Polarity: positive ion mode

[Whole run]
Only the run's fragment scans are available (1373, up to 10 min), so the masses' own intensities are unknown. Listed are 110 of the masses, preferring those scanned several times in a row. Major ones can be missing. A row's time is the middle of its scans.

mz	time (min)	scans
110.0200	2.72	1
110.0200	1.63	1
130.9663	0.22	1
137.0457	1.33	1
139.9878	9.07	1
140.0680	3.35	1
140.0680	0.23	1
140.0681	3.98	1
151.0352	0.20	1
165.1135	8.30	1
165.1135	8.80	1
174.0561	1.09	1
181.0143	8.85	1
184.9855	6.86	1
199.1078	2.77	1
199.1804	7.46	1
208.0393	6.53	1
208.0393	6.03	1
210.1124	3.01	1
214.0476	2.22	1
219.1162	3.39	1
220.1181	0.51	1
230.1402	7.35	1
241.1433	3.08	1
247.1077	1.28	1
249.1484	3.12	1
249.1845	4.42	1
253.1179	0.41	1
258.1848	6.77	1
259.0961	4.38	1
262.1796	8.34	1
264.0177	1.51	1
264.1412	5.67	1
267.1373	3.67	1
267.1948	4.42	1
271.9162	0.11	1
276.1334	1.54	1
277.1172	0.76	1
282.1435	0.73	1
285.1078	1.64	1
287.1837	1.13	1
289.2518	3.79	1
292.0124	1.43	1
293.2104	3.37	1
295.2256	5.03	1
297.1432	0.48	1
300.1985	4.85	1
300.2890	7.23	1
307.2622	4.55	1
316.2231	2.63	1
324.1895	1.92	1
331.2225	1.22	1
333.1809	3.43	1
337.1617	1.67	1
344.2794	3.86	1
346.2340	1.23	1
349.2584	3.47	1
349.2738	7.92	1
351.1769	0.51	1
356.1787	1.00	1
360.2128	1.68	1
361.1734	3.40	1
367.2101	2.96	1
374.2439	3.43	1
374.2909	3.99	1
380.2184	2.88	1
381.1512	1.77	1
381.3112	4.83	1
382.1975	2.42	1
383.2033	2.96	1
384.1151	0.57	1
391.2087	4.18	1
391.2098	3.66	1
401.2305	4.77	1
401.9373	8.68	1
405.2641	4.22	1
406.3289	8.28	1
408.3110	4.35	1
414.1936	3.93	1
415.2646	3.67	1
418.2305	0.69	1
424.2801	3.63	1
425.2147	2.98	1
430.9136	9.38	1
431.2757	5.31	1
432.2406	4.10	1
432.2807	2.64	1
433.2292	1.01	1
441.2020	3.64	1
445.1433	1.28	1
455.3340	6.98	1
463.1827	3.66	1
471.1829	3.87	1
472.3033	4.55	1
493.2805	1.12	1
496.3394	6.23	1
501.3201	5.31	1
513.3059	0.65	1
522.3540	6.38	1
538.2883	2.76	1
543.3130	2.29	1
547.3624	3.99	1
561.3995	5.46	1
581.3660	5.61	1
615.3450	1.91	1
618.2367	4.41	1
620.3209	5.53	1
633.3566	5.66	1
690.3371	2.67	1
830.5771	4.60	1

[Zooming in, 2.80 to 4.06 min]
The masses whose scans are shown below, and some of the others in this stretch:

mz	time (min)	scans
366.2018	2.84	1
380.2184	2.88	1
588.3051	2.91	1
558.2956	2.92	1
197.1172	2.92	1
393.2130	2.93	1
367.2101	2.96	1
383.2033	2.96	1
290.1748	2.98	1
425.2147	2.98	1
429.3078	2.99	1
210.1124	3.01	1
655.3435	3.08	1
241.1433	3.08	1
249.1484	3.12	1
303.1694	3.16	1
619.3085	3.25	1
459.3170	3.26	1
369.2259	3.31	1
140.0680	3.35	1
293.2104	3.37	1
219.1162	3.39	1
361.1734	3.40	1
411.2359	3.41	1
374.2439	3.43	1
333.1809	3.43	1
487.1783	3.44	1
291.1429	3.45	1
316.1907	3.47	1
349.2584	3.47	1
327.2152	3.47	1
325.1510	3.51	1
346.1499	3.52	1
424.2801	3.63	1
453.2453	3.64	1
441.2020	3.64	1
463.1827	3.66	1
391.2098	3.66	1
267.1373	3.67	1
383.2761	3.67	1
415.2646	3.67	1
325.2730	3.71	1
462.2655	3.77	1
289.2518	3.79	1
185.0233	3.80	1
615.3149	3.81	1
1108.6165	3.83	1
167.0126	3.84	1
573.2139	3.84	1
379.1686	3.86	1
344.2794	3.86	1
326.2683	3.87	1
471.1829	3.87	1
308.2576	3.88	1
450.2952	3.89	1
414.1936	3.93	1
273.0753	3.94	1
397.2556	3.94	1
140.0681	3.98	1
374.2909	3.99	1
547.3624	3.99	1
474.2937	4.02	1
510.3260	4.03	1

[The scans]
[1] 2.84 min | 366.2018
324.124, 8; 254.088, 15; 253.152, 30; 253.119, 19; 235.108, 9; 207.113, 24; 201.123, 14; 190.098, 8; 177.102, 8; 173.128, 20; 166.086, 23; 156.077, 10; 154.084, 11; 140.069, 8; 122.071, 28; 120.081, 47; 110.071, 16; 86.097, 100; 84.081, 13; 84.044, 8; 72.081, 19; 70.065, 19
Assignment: C18H28N3O5+; most likely C18H27N3O5 as [M+H]+. No structure assigned. (p = 0.96). Likely class: Polypeptides.
Peaks:
  70.065 C4H8N+
  72.081 C4H10N+
  84.044 C4H6NO+
  84.081 C5H10N+
  86.097 C5H12N+
  110.071 C5H8N3+
  120.081 C8H10N+
  122.071 C6H8N3+
  156.077 C6H10N3O2+
  166.086 C9H12NO2+
  173.128 C8H17N2O2+
  177.102 C10H13N2O+
  190.098 C10H12N3O+
  201.123 C9H17N2O3+
  207.113 C11H15N2O2+
  235.108 C12H15N2O3+
  253.119 C12H17N2O4+
Chance of each structure for C18H27N3O5 [M+H]+:
  Ile-Ser-Phe, CCC(C)C(N)C(=O)NC(CO)C(=O)NC(Cc1ccccc1)C(=O)O: 50%
  Leu-Ser-Phe, CC(C)CC(N)C(=O)NC(CO)C(=O)NC(Cc1ccccc1)C(=O)O: 12%
  not listed: 38%

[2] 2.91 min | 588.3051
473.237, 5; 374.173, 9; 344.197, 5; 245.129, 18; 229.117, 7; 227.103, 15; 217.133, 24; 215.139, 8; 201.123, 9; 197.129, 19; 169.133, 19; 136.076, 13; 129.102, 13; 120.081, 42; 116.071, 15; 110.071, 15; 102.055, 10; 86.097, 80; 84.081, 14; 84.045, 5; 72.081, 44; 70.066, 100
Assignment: C29H42N5O8+; most likely C29H41N5O8 as [M+H]+. No structure assigned. (p = 0.98).
Peaks:
  70.066 C4H8N+
  72.081 C4H10N+
  84.045 C4H6NO+
  84.081 C5H10N+
  86.097 C5H12N+
  102.055 C4H8NO2+
  110.071 C5H8N3+
  116.071 C5H10NO2+
  120.081 C8H10N+
  129.102 C6H13N2O+
  136.076 C8H10NO+
  169.133 C9H17N2O+
  197.129 C10H17N2O2+
  201.123 C9H17N2O3+
  215.139 C10H19N2O3+
  217.133 C13H17N2O+
  227.103 C10H15N2O4+
  245.129 C14H17N2O2+
  344.197 C19H26N3O3+
Chance of each structure for C29H41N5O8 [M+H]+:
  CC(C)C(N)C(=O)N1CCCC1C(=O)NC(Cc1ccccc1)C(=O)NC(CCC(=O)O)C(=O)N1CCCC1C(=O)O (in silico): 21%
  not listed: 79%

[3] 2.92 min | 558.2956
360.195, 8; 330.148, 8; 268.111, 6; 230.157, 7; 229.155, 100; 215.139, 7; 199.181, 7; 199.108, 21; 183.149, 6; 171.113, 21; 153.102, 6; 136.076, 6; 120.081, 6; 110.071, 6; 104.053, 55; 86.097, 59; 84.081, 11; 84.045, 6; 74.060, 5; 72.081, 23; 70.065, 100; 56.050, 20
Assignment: C25H44N5O7S+; most likely C25H43N5O7S as [M+H]+. No structure assigned. (p = 0.97). Likely class: Polypeptides.
Peaks:
  56.050 C3H6N+
  70.065 C4H8N+
  72.081 C4H10N+
  74.060 C3H8NO+
  84.045 C4H6NO+
  84.081 C5H10N+
  86.097 C5H12N+
  104.053 C4H10NS+
  110.071 C5H8N3+
  120.081 C8H10N+
  136.076 C8H10NO+
  153.102 C8H13N2O+
  171.113 C8H15N2O2+
  183.149 C10H19N2O+
  199.108 C9H15N2O3+
  199.181 C11H23N2O+
  215.139 C10H19N2O3+
  229.155 C11H21N2O3+
  268.111 C12H18N3O2S+
  330.148 C14H24N3O4S+
Chance of each structure for C25H43N5O7S [M+H]+:
  CCC(C)C(NC(=O)C1CCCN1C(=O)C(CCSC)NC(=O)C1CCCN1C(=O)C(N)C(C)O)C(=O)O (in silico): 18%
  not listed: 82%

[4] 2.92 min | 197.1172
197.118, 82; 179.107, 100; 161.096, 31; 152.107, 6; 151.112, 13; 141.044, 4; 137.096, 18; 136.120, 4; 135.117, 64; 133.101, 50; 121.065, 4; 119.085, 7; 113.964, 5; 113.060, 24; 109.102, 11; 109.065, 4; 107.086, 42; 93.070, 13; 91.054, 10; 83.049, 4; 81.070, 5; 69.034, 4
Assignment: [M+H]+, C11H16O3, C1(C)(C)CC(O)CC2(C)OC(=O)C=C12, Loliolide [level 2]. (Organoheterocyclic compounds > Benzofurans).
Peaks:
  81.070 C6H9+
  83.049 C5H7O+
  91.054 C7H7+
  93.070 C7H9+
  107.086 C8H11+ loss of C3H6O3
  109.065 C7H9O+ loss of C4H8O2
  109.102 C8H13+ loss of C3H4O3
  113.060 C6H9O2+ loss of C5H8O
  119.085 C9H11+ loss of C2H6O3
  121.065 C8H9O+ loss of C3H8O2
  133.101 C10H13+ loss of CH2O2 + H2O
  135.117 C10H15+ loss of CH2O3
  137.096 C9H13O+ loss of C2H4O2
  151.112 C10H15O+ loss of CH2O2
  161.096 C11H13O+ loss of 2 H2O
  179.107 C11H15O2+ loss of H2O
  197.118 C11H17O3+ (precursor)

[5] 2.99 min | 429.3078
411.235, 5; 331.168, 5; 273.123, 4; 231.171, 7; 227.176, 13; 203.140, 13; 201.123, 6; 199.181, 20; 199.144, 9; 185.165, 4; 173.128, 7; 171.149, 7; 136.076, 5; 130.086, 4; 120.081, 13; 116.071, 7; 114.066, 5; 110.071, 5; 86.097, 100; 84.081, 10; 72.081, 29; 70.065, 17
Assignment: C21H41N4O5+; most likely C21H40N4O5 as [M+H]+. No structure assigned. This scan alone may not settle the call. (p = 0.83).
Peaks:
  70.065 C4H8N+
  72.081 C4H10N+
  84.081 C5H10N+
  86.097 C5H12N+
  110.071 C5H8N3+
  114.066 C4H8N3O+
  116.071 C5H10NO2+
  120.081 C8H10N+
  130.086 C6H12NO2+
  136.076 C8H10NO+
  171.149 C9H19N2O+
  173.128 C8H17N2O2+
  185.165 C10H21N2O+
  199.144 C10H19N2O2+
  199.181 C11H23N2O+
  201.123 C9H17N2O3+
  203.140 C9H19N2O3+
  227.176 C12H23N2O2+
  231.171 C11H23N2O3+

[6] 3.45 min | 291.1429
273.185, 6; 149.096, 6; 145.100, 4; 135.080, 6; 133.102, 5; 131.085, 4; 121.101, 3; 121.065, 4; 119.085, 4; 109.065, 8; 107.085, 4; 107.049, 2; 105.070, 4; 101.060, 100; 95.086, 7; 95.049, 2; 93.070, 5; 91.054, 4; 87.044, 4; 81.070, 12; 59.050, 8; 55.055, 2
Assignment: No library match. Formula candidates: C13H23O7+, score 0.57. Top candidate: [M+H]+ of C13H22O7. If C13H23O7+: fragment formulas: 149.096 C10H13O+, 135.080 C9H11O+, 133.102 C10H13+, 131.085 C10H11+, 121.065 C8H9O+, 119.085 C9H11+, 109.065 C7H9O+, 107.085 C8H11+, 105.070 C8H9+, 101.060 C5H9O2+, 95.086 C7H11+, 93.070 C7H9+, 91.054 C7H7+, 87.044 C4H7O2+, 81.070 C6H9+, 59.050 C3H7O+.

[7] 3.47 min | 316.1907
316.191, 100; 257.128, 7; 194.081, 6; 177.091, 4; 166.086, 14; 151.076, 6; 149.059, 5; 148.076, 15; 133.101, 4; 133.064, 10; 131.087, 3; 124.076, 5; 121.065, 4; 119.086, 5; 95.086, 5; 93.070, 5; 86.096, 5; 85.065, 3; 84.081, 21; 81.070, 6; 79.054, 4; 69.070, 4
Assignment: Composition C19H26NO3+; not identified further. (p = 0.98).
Peaks:
  69.070 C5H9+
  79.054 C6H7+
  81.070 C6H9+
  84.081 C5H10N+
  85.065 C5H9O+
  86.096 C5H12N+
  93.070 C7H9+
  95.086 C7H11+
  119.086 C9H11+
  121.065 C8H9O+
  124.076 C7H10NO+
  133.064 C9H9O+
  133.101 C10H13+
  148.076 C9H10NO+
  149.059 C9H9O2+
  151.076 C9H11O2+
  166.086 C9H12NO2+
  177.091 C11H13O2+
  194.081 C10H12NO3+
  316.191 C19H26NO3+ (precursor)

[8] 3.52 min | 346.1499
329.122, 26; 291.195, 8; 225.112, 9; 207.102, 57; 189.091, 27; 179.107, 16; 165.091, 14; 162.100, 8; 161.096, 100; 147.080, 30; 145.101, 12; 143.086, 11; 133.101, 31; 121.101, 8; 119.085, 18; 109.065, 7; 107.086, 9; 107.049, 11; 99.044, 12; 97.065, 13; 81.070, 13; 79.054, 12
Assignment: Composition C15H24NO8+; not identified further. (p = 0.96).
Peaks:
  79.054 C6H7+
  81.070 C6H9+
  97.065 C6H9O+
  99.044 C5H7O2+
  107.049 C7H7O+
  107.086 C8H11+
  109.065 C7H9O+
  119.085 C9H11+
  121.101 C9H13+
  133.101 C10H13+
  143.086 C11H11+
  145.101 C11H13+
  147.080 C10H11O+
  161.096 C11H13O+
  165.091 C10H13O2+
  179.107 C11H15O2+
  189.091 C12H13O2+
  207.102 C12H15O3+
  225.112 C12H17O4+
  329.122 C15H21O8+ loss of NH3

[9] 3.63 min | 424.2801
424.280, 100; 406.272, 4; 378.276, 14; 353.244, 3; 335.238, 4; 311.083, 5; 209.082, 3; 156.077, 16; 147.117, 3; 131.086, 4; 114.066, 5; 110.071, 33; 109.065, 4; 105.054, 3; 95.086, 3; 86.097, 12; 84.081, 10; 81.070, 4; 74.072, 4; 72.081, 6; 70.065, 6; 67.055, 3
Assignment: C22H38N3O5+; most likely C22H37N3O5 as [M+H]+. No structure assigned. (p = 0.88). Likely class: Carboxylic acids and derivatives.
Peaks:
  67.055 C5H7+
  70.065 C4H8N+
  72.081 C4H10N+
  81.070 C6H9+
  84.081 C5H10N+
  86.097 C5H12N+
  95.086 C7H11+
  105.054 C4H9O3+
  109.065 C7H9O+
  110.071 C5H8N3+
  114.066 C4H8N3O+
  131.086 C10H11+
  147.117 C11H15+
  156.077 C6H10N3O2+
  353.244 C19H33N2O4+ loss of C3H5NO
  378.276 C21H36N3O3+ loss of CH2O2
  406.272 C22H36N3O4+ loss of H2O
  424.280 C22H38N3O5+ (precursor)
Chance of each structure for C22H37N3O5 [M+H]+:
  O=C(O)CCCCCCCCCCCCCCC(=O)NC(Cc1cnc[nH]1)C(=O)O (in silico): 17%
  not listed: 83%

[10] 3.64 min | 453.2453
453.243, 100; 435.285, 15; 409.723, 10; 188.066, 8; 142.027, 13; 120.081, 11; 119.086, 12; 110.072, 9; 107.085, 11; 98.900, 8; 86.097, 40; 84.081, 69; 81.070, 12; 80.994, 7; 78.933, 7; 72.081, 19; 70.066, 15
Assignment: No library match. No formula scored well. By mass alone: 120.081 C8H10N+, 119.086 C9H11+, 107.085 C8H11+, 86.097 C5H12N+, 84.081 C5H10N+, 81.070 C6H9+, 72.081 C4H10N+, 70.066 C4H8N+. Commonly read as 120.081 (phenylalanine immonium), 86.097 (leucine or isoleucine immonium), 84.081 (lysine or pipecolate immonium), though other structures fit.

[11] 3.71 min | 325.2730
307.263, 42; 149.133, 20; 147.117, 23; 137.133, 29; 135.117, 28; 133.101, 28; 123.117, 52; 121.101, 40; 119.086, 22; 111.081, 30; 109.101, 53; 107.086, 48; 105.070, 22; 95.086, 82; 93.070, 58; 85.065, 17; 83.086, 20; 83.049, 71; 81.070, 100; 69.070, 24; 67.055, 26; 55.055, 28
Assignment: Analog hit: FA 18:1;O2 | [M+H-H2O]+ | delta +28.0313 | +C2H4. That gives C20H37O3+. Reads as C2H4 more (chain two carbons longer, or two methyls). The link is tentative.
Peaks:
  55.055 C4H7+
  67.055 C5H7+
  69.070 C5H9+
  81.070 C6H9+
  83.049 C5H7O+
  83.086 C6H11+
  85.065 C5H9O+
  93.070 C7H9+
  95.086 C7H11+
  105.070 C8H9+
  107.086 C8H11+
  109.101 C8H13+
  111.081 C7H11O+
  119.086 C9H11+
  121.101 C9H13+
  123.117 C9H15+
  133.101 C10H13+
  135.117 C10H15+
  137.133 C10H17+
  147.117 C11H15+
  149.133 C11H17+
  307.263 C20H35O2+ loss of H2O

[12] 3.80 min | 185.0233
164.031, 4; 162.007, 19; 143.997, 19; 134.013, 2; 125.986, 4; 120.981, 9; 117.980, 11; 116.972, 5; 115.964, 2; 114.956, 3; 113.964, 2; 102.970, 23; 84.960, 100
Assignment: Likely calcium adduct ion: CaC5H9N2O3+. (p = 0.93)

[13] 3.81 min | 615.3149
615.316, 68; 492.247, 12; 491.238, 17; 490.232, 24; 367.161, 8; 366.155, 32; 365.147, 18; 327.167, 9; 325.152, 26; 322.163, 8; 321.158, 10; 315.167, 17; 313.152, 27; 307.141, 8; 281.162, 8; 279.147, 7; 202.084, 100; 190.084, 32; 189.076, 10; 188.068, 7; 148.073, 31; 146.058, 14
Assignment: [M+Na]+ of C33H44N4O6; best candidate, uncertain: Urobilinogen, CCC1=C(C)C(Cc2[nH]c(Cc3[nH]c(CC4NC(=O)C(C)=C4CC)c(C)c3CCC(=O)O)c(CCC(=O)O)c2C)NC1=O. (p = 0.64). Likely class: Tetrapyrroles and derivatives.
Peaks:
  146.058 C7H9NNaO+
  148.073 C7H11NNaO+
  188.068 C9H11NNaO2+
  190.084 C9H13NNaO2+
  202.084 C10H13NNaO2+
  321.158 C18H22N2NaO2+
  322.163 C15H25NNaO5+
  491.238 C26H34N3NaO5+•
  492.247 C26H35N3NaO5+
  615.316 C33H44N4NaO6+ (precursor)
Chance of each structure for C33H44N4O6 [M+Na]+:
  Urobilinogen, CCC1=C(C)C(Cc2[nH]c(Cc3[nH]c(CC4NC(=O)C(C)=C4CC)c(C)c3CCC(=O)O)c(CCC(=O)O)c2C)NC1=O: 64%
  CCC1=C(C)C(Cc2[nH]c(Cc3[nH]c(CC4NC(=O)C(CC)=C4C)c(C)c3CCC(=O)O)c(CCC(=O)O)c2C)NC1=O: 4%
  not listed: 32%

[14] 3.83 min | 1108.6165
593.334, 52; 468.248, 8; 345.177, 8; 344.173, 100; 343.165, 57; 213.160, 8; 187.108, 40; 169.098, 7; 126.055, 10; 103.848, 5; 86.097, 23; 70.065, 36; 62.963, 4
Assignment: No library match. No formula scored well. By mass alone: 86.097 C5H12N+, 70.065 C4H8N+. Commonly read as 86.097 (leucine or isoleucine immonium), 70.065 (proline immonium), though other structures fit.

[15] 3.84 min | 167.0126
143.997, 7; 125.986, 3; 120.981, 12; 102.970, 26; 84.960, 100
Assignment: Reads as inorganic or metal-containing ion. (p = 0.80)

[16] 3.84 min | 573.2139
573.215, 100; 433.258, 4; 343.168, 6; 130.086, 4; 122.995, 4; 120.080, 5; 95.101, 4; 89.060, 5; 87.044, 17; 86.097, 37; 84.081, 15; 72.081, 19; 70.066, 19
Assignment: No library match. No formula scored well. By mass alone: 130.086 C6H12NO2+, 120.080 C8H10N+, 89.060 C4H9O2+, 87.044 C4H7O2+, 86.097 C5H12N+, 84.081 C5H10N+, 72.081 C4H10N+, 70.066 C4H8N+. Commonly read as 86.097 (leucine or isoleucine immonium), 84.081 (lysine or pipecolate immonium), 70.066 (proline immonium), though other structures fit.

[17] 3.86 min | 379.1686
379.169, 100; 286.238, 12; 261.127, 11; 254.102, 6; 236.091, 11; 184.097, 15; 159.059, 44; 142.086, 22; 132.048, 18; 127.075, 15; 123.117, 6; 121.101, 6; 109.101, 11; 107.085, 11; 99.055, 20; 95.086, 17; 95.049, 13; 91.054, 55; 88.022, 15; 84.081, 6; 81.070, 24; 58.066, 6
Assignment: Tentative composition C19H27N2O4S+. (p = 0.84).
Peaks:
  58.066 C3H8N+
  81.070 C6H9+
  84.081 C5H10N+
  88.022 C3H6NS+
  91.054 C7H7+
  95.049 C6H7O+
  95.086 C7H11+
  99.055 C4H7N2O+
  107.085 C8H11+
  109.101 C8H13+
  121.101 C9H13+
  123.117 C9H15+
  127.075 C7H11O2+
  132.048 C5H10NOS+
  142.086 C7H12NO2+
  159.059 C6H11N2OS+
  184.097 C9H14NO3+
  236.091 C12H14NO4+
  261.127 C11H21N2O3S+
  379.169 C19H27N2O4S+ (precursor)
Chance of each structure for C19H28N2O5S [M+H-H2O]+:
  CC(C)(CO)C(O)C(=O)NCCC(=O)NCCSC(=O)Cc1ccccc1 (in silico): 20%
  not listed: 80%

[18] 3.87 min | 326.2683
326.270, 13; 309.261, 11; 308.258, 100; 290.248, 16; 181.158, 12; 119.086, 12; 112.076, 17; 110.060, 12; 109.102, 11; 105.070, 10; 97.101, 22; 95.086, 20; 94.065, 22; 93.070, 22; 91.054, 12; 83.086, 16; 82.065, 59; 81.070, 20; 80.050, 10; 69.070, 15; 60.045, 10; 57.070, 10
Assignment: Composition C19H36NO3+; not identified further. (p = 0.99).
Peaks:
  57.070 C4H9+
  60.045 C2H6NO+
  69.070 C5H9+
  80.050 C5H6N+
  81.070 C6H9+
  82.065 C5H8N+
  83.086 C6H11+
  91.054 C7H7+
  93.070 C7H9+
  94.065 C6H8N+
  95.086 C7H11+
  97.101 C7H13+
  105.070 C8H9+
  109.102 C8H13+
  110.060 C6H8NO+
  112.076 C6H10NO+
  119.086 C9H11+
  181.158 C12H21O+
  290.248 C19H32NO+ loss of 2 H2O
  308.258 C19H34NO2+ loss of H2O
  326.270 C19H36NO3+ (precursor)

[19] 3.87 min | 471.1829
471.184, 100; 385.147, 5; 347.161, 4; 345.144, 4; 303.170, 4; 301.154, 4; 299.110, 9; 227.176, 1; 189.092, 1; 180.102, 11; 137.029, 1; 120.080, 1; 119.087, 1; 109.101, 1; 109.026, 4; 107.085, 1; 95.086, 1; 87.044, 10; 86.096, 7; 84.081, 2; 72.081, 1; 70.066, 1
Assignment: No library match. No formula scored well. By mass alone: 120.080 C8H10N+, 109.101 C8H13+, 107.085 C8H11+, 95.086 C7H11+, 87.044 C4H7O2+, 86.096 C5H12N+, 84.081 C5H10N+, 72.081 C4H10N+, 70.066 C4H8N+. Commonly read as 86.096 (leucine or isoleucine immonium), 84.081 (lysine or pipecolate immonium), though other structures fit.

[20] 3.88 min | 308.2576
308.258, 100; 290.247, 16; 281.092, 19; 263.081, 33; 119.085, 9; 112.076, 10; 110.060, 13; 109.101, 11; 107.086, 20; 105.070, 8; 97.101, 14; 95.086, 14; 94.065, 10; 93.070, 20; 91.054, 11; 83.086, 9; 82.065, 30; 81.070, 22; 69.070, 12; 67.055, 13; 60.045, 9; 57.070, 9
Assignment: Composition C19H34NO2+; not identified further. This scan alone may not settle the call. (p = 0.91).
Peaks:
  57.070 C4H9+
  67.055 C5H7+
  69.070 C5H9+
  81.070 C6H9+
  83.086 C6H11+
  91.054 C7H7+
  93.070 C7H9+
  95.086 C7H11+
  97.101 C7H13+
  105.070 C8H9+
  107.086 C8H11+
  109.101 C8H13+
  119.085 C9H11+
  290.247 C19H32NO+ loss of H2O
  308.258 C19H34NO2+ (precursor)

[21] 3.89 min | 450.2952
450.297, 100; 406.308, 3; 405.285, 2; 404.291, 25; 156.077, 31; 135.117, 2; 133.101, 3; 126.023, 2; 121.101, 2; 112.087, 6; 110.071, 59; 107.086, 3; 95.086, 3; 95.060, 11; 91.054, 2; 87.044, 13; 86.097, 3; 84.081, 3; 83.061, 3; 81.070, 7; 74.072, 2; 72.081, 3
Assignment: Tentative composition C24H40N3O5+. (p = 0.58).
Peaks:
  72.081 C4H10N+
  81.070 C6H9+
  83.061 C4H7N2+
  84.081 C5H10N+
  86.097 C5H12N+
  87.044 C4H7O2+
  95.060 C5H7N2+
  95.086 C7H11+
  107.086 C8H11+
  110.071 C5H8N3+
  112.087 C5H10N3+
  133.101 C10H13+
  156.077 C6H10N3O2+
  404.291 C23H38N3O3+ loss of CH2O2
  406.308 C23H40N3O3+ loss of CO2
  450.297 C24H40N3O5+ (precursor)

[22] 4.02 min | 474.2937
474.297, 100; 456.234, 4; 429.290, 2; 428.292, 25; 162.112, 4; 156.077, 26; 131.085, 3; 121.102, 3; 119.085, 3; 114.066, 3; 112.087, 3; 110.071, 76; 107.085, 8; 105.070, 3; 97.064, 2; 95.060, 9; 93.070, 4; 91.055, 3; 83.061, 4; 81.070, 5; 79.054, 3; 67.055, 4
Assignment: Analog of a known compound (CC(CCC(=O)O)C1CCC2C3C(O)CC4CC(NC(Cc5cnc[nH]5)C(=O)O)CCC4(C)C3CCC12C); mass difference -56.0626, -C4H8. So [M+H]+ of C26H39N3O5. The formula is firmer than the structure.
Peaks:
  67.055 C5H7+
  79.054 C6H7+
  81.070 C6H9+
  83.061 C4H7N2+
  91.055 C7H7+
  93.070 C7H9+
  95.060 C5H7N2+
  105.070 C8H9+
  107.085 C8H11+
  110.071 C5H8N3+
  112.087 C5H10N3+
  119.085 C9H11+
  121.102 C9H13+
  131.085 C10H11+
  156.077 C6H10N3O2+
  428.292 C25H38N3O3+ loss of CH2O2
  474.297 C26H40N3O5+ (precursor)

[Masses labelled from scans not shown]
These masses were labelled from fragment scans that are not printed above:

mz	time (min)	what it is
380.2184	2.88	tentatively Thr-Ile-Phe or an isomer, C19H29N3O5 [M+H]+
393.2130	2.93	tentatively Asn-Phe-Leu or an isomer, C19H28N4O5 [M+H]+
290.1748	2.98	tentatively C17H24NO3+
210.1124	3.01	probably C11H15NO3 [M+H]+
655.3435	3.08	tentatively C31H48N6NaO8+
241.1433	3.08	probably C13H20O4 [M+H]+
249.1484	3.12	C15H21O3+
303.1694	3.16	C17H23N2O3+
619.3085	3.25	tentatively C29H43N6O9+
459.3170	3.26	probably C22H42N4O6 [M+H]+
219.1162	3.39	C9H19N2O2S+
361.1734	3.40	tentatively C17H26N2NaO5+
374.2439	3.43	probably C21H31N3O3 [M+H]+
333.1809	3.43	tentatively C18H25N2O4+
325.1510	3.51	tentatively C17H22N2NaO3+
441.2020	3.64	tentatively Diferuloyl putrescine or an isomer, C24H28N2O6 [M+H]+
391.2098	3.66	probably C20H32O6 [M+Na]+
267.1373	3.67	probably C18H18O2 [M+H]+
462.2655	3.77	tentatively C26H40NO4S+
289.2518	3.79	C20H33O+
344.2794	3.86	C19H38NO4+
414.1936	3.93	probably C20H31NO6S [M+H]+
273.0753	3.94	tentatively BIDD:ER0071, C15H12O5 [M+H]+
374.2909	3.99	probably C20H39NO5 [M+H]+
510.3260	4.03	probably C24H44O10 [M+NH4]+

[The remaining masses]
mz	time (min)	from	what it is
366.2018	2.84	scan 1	probably C18H27N3O5 [M+H]+
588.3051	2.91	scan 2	probably C29H41N5O8 [M+H]+
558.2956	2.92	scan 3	probably C25H43N5O7S [M+H]+
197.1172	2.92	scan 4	putatively Loliolide, C11H16O3 [M+H]+
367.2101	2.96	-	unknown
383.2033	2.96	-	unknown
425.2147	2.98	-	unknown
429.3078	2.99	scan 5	probably C21H40N4O5 [M+H]+
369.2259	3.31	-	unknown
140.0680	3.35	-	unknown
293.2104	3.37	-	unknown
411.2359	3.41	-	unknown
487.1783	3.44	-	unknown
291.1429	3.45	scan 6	unknown
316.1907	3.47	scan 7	C19H26NO3+
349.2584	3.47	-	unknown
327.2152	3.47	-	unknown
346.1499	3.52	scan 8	C15H24NO8+
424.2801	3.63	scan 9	probably C22H37N3O5 [M+H]+
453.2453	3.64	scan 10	unknown
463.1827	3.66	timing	probably [M+Na]+ of the molecule that gives 441.2020 (tentatively Diferuloyl putrescine or an isomer)
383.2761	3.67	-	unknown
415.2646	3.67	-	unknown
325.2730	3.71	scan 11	C20H37O3+
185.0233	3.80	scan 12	probably a calcium adduct ion
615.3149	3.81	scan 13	tentatively Urobilinogen, C33H44N4O6 [M+Na]+
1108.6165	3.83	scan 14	unknown
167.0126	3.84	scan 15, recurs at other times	probably an inorganic or metal-containing ion (perhaps background, or a peak's tail)
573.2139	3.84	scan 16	unknown
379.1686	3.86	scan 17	tentatively C19H27N2O4S+
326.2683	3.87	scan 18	C19H36NO3+
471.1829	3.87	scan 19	unknown
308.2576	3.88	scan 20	probably C19H34NO2+
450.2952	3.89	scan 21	tentatively C24H40N3O5+
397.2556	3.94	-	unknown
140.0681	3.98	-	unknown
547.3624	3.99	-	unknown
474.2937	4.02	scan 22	probably C26H39N3O5 [M+H]+

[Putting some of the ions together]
- At 3.64 min, 2 masses probably come from one molecule, tentatively Diferuloyl putrescine or an isomer (C24H28N2O6): 441.2020 [M+H]+ and 463.1827 [M+Na]+.